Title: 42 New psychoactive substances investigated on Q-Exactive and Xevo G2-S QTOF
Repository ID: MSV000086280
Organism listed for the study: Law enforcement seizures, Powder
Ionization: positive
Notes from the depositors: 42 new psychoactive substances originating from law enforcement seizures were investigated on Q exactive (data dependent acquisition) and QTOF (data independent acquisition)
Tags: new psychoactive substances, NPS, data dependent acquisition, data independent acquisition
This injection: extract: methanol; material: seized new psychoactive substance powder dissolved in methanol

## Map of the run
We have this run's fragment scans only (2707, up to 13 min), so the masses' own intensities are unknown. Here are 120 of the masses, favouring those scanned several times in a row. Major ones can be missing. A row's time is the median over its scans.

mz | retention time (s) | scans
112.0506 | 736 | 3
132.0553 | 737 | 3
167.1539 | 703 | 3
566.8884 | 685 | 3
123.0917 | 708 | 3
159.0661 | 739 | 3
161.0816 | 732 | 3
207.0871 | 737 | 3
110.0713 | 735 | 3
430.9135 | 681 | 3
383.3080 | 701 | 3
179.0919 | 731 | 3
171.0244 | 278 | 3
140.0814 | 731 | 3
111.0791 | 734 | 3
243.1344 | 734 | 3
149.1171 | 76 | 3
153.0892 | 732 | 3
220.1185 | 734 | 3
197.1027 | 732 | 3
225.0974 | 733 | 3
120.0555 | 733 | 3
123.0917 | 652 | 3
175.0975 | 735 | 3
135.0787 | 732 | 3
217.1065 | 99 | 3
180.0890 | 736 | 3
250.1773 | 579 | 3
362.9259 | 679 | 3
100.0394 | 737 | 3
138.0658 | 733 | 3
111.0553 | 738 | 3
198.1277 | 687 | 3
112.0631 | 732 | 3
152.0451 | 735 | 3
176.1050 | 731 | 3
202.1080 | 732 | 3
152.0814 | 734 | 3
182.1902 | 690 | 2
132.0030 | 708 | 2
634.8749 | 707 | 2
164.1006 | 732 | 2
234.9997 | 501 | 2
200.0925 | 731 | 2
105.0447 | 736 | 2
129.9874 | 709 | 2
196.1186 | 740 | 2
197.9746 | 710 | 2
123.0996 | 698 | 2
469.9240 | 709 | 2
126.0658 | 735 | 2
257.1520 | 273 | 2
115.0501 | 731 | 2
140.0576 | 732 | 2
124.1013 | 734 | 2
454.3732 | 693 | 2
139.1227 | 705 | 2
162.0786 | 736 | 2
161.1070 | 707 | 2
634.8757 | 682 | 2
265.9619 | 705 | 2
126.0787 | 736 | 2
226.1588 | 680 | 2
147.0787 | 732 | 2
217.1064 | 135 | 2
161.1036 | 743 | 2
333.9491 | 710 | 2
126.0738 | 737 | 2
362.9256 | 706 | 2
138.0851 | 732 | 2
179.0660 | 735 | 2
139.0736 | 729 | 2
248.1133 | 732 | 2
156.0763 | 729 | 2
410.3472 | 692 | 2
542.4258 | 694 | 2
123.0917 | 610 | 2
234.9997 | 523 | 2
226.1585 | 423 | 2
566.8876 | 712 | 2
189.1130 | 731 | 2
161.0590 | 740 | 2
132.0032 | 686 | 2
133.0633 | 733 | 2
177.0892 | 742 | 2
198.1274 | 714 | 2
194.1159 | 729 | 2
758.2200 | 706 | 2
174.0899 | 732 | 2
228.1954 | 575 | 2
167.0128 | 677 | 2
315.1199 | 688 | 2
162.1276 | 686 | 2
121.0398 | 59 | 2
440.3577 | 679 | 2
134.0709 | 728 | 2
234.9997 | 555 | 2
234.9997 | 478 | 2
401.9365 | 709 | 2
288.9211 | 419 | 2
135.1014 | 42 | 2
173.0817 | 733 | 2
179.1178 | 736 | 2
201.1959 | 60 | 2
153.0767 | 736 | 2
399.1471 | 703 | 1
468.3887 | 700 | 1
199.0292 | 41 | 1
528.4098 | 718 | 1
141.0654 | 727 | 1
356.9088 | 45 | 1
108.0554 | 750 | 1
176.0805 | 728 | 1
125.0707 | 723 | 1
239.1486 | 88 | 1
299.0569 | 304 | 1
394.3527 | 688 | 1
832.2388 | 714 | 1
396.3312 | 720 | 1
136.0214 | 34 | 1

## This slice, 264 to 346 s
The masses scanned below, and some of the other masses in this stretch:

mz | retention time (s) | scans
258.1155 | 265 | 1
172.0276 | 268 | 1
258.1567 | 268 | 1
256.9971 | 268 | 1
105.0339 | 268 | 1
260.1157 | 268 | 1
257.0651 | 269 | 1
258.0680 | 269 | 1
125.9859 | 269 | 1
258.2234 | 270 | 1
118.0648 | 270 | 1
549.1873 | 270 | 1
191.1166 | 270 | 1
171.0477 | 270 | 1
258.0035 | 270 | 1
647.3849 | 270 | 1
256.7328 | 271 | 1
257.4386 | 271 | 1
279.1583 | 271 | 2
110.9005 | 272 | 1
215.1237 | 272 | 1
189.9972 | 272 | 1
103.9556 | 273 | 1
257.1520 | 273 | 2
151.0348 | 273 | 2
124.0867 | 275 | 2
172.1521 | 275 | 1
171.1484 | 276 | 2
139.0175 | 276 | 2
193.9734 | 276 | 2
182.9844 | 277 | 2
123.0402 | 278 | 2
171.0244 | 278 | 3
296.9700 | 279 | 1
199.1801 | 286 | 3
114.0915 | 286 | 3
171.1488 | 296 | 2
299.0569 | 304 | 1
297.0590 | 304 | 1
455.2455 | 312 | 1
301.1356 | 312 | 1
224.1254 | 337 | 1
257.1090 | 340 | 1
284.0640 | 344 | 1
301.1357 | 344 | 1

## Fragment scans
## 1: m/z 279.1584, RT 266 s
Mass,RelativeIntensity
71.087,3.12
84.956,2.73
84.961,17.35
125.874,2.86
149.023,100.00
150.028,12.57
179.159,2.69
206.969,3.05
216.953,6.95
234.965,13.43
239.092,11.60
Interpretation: Likely formula C16H22O4 ([M+H]+, ion C16H23O4+). Confidence 0.95. Likely class: Benzene and substituted derivatives.
Possible structures for C16H22O4 [M+H]+ (probability):
Dibutyl phthalate, CCCCOC(=O)c1ccccc1C(=O)OCCCC (26%)
Diisobutyl phthalate, CC(C)COC(=O)c1ccccc1C(=O)OCC(C)C (4%)
Octyl hydrogen phthalate, CCCCCCCCOC(=O)c1ccccc1C(=O)O (4%)
other (66%)

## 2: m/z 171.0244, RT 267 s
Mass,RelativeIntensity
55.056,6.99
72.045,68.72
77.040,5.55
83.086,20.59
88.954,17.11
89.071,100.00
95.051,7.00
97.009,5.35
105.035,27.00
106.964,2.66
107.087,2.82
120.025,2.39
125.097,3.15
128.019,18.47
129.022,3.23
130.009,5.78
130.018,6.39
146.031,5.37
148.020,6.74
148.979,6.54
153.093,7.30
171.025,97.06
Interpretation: Mass differences fit HNCO to 128.019. Low-mass fragments fit 95.051 C6H7O+, 77.040 C6H5+, 72.045 C3H6NO+, 55.056 C4H7+.

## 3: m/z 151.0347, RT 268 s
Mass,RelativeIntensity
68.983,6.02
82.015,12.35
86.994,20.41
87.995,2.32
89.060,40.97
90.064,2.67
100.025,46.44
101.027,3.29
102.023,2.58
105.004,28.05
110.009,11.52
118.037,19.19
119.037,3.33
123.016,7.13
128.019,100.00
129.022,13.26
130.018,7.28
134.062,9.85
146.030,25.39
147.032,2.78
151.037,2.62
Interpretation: Probably not a sample metabolite as such: magnesium adduct ion, MgC5H7N2O2+. Confidence 0.79.

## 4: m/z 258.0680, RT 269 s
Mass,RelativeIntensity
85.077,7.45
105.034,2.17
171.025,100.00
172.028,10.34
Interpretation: Low-mass fragments fit 85.077 C4H9N2+. Formula candidates: C13H9FN3O2+ 0.72. The first would be C13H8FN3O2 as [M+H]+.

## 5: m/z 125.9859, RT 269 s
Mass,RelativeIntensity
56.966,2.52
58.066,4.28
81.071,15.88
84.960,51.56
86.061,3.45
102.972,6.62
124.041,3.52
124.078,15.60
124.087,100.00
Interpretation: Unknown.

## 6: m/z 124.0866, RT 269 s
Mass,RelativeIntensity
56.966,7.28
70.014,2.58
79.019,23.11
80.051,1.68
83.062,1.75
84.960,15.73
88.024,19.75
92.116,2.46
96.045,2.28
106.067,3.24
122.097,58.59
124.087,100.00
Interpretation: Unknown.

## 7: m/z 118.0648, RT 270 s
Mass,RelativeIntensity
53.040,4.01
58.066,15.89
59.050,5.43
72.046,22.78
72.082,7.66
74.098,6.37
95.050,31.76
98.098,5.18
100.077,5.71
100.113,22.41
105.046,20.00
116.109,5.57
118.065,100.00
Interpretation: The ion is C8H8N+.

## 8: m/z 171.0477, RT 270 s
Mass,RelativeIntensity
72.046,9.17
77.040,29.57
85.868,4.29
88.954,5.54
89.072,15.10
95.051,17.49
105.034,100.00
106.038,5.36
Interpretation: Low-mass fragments fit 95.051 C6H7O+. Formula candidates: C8H11O2S+ 0.62. The first would be C8H10O2S as [M+H]+.

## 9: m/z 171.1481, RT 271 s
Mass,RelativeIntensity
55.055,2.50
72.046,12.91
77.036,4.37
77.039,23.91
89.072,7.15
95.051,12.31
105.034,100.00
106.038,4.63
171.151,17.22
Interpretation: The ion is C9H19N2O+. This scan alone may not settle the call.

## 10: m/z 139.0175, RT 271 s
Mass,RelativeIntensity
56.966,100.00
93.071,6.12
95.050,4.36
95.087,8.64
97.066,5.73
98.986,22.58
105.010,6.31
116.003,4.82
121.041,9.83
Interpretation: Probably not a sample metabolite as such: calcium adduct ion, CaC4H7N2O+. This scan alone may not settle the call. Confidence 0.90.

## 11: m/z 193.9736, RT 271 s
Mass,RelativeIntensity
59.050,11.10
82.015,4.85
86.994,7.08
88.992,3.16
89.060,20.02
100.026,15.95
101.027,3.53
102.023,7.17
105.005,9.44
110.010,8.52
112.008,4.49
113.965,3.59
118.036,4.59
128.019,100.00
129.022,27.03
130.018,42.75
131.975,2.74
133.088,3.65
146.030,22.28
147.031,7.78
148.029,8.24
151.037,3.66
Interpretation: Unknown.

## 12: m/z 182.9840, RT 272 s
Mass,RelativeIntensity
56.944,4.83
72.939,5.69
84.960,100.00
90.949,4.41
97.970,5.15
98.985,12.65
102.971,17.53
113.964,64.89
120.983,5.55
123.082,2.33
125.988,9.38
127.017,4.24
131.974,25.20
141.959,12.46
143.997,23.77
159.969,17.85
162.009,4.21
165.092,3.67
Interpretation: Reads as inorganic or metal-containing ion. Confidence 0.80.

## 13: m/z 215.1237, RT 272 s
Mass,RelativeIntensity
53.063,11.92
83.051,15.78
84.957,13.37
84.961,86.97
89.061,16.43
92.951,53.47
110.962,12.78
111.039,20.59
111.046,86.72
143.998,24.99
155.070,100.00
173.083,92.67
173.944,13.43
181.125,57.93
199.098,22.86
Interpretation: Low-mass fragments fit 83.051 C5H7O+.

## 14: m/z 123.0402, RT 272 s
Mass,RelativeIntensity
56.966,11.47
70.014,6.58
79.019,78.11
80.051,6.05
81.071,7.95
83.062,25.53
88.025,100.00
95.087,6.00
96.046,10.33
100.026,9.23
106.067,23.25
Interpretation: Unassigned.

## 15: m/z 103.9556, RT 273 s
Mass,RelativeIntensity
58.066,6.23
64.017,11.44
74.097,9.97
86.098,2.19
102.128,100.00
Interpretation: No annotation.

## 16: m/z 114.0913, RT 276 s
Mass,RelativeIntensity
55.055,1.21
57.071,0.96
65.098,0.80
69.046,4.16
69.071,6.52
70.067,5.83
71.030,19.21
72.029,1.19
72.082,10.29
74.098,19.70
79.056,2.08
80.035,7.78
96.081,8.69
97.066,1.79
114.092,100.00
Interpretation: Likely formula C6H11NO ([M+H]+, ion C6H12NO+). Confidence 0.98.
Possible structures for C6H11NO [M+H]+ (probability):
Caprolactam, OC1=NCCCCC1 (39%)
azepan-4-one, O=C1CCCNCC1 (3%)
2-Acetylpyrrolidine, CC(=O)C1CCCN1 (3%)
other (55%)

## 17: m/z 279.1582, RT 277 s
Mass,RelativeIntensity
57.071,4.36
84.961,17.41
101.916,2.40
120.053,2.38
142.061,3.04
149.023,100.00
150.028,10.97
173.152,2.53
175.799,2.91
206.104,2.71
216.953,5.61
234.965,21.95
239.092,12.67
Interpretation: Likely formula C16H22O4 ([M+H]+, ion C16H23O4+). Confidence 1.00. Likely class: Benzene and substituted derivatives.

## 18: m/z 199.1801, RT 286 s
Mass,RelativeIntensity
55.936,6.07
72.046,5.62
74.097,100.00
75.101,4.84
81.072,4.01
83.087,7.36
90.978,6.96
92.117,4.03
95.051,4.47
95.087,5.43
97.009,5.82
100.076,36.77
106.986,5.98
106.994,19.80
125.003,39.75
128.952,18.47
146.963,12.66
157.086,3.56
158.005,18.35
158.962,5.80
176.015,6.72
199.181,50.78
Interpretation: Likely formula C11H22N2O ([M+H]+, ion C11H23N2O+). Confidence 0.92. Likely class: Organic carbonic acids and derivatives.
Possible structures for C11H22N2O [M+H]+ (probability):
3-cyclohexyl-1,1-diethylurea, CCN(CC)C(=O)NC1CCCCC1 (36%)
other (64%)

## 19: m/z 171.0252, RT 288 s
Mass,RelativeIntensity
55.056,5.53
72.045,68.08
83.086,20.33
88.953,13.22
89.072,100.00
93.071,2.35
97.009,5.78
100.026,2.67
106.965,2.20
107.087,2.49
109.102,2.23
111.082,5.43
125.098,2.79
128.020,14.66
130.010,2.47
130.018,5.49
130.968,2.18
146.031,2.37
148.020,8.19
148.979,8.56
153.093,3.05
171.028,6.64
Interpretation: Ion formula probably C5H8NaO5+. This spectrum alone may not be enough to confirm it. Some main peaks are unassigned, so the spectrum may be mixed.

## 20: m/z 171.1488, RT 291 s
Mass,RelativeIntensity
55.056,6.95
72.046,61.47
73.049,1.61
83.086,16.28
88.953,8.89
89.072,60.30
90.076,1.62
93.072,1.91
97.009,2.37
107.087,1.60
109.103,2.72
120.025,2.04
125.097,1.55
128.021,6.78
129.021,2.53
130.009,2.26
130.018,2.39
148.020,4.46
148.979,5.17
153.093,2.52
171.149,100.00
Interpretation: Likely formula C9H18N2O ([M+H]+, ion C9H19N2O+). Confidence 0.91.
Possible structures for C9H18N2O [M+H]+ (probability):
3-Cyclohexyl-1,1-dimethylurea, CN(C)C(=O)NC1CCCCC1 (49%)
other (51%)

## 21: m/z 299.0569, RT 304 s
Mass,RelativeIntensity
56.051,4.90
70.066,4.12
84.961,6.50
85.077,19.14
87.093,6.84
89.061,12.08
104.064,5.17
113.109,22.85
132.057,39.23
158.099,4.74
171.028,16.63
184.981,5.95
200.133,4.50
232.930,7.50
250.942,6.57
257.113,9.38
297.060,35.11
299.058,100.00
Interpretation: Low-mass fragments fit 113.109 C6H13N2+, 89.061 C4H9O2+, 87.093 C4H11N2+, 85.077 C4H9N2+, 56.051 C3H6N+. Possible markers: 89.061 (polyethylene glycol unit).

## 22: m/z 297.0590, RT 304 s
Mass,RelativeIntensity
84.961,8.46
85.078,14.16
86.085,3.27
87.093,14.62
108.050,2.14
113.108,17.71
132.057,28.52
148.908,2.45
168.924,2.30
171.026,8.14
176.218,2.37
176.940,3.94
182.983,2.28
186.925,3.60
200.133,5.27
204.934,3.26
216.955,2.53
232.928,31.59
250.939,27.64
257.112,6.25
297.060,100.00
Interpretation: Low-mass fragments fit 87.093 C4H11N2+, 85.078 C4H9N2+.

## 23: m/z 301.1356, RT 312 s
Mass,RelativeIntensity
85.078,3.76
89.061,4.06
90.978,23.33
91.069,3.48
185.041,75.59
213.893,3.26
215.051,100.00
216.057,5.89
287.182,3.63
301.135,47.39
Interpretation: Formula candidates: C20H17N2O+ 0.10.

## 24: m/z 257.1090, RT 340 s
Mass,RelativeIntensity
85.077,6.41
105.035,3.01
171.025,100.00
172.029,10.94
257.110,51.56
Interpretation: Likely formula C12H14F2N2O2 ([M+H]+, ion C12H15F2N2O2+). Confidence 0.98. Likely class: Benzodioxoles.
Possible structures for C12H14F2N2O2 [M+H]+ (probability):
1-[(2,2-difluoro-1,3-benzodioxol-5-yl)methyl]piperazine, FC1(F)Oc2ccc(CN3CCNCC3)cc2O1 (42%)
other (58%)

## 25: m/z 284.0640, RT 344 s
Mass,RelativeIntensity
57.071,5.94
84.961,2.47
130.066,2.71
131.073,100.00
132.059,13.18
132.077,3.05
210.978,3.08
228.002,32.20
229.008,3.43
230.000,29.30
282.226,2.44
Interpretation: Mass differences fit C4H8 to 228.002. Likely formula C13H18BrNO ([M+H]+, ion C13H19BrNO+). Confidence 0.72.
Possible structures for C13H18BrNO [M+H]+ (probability):
1-(3-bromophenyl)-2-(tert-butylamino)propan-1-one, CC(NC(C)(C)C)C(=O)c1cccc(Br)c1 (49%)
1-(4-bromophenyl)-2-(tert-butylamino)propan-1-one, CC(NC(C)(C)C)C(=O)c1ccc(Br)cc1 (4%)
other (47%)

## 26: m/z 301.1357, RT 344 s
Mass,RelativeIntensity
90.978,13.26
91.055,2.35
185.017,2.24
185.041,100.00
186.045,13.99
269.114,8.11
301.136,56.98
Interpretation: Formula candidates: C17H21N2OS+ 0.30.

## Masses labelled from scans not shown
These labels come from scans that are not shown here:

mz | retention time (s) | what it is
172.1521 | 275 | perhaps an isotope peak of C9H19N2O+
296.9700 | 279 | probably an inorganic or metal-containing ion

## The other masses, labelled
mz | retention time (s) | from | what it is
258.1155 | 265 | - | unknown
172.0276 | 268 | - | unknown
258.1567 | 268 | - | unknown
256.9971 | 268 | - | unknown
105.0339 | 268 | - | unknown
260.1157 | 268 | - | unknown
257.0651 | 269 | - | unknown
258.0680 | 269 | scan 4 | unknown
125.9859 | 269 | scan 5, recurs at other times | unknown (perhaps background, or a peak's tail)
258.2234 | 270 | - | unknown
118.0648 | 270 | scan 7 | probably C8H8N+
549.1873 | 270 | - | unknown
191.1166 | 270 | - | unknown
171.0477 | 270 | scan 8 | unknown
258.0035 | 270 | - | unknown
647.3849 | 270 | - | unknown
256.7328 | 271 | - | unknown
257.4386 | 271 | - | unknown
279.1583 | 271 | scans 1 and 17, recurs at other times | probably C16H22O4 [M+H]+ (perhaps background, or a peak's tail)
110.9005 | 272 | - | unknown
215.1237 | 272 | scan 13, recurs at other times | unknown (perhaps background, or a peak's tail)
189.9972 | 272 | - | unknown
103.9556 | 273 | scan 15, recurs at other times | unknown (perhaps background, or a peak's tail)
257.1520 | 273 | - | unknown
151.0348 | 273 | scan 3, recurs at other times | probably a magnesium adduct ion (perhaps background, or a peak's tail)
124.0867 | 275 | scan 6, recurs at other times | unknown (perhaps background, or a peak's tail)
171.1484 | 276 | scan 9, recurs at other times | probably C9H19N2O+ (perhaps background, or a peak's tail)
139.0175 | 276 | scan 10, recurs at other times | probably a calcium adduct ion (perhaps background, or a peak's tail)
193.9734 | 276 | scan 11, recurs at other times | unknown (perhaps background, or a peak's tail)
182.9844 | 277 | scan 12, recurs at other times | probably an inorganic or metal-containing ion (perhaps background, or a peak's tail)
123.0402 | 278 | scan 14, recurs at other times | unknown (perhaps background, or a peak's tail)
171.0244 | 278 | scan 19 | tentatively C5H8NaO5+ (the spectrum may be mixed)
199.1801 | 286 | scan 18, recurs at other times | probably C11H22N2O [M+H]+ (perhaps background, or a peak's tail)
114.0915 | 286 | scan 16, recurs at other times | probably C6H11NO [M+H]+ (perhaps background, or a peak's tail)
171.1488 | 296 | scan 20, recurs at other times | probably C9H18N2O [M+H]+ (perhaps background, or a peak's tail)
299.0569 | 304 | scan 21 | unknown
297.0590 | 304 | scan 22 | unknown
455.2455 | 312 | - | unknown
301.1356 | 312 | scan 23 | unknown
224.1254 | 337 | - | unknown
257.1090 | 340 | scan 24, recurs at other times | probably C12H14F2N2O2 [M+H]+ (perhaps background, or a peak's tail)
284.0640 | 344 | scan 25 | probably C13H18BrNO [M+H]+
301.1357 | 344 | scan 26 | unknown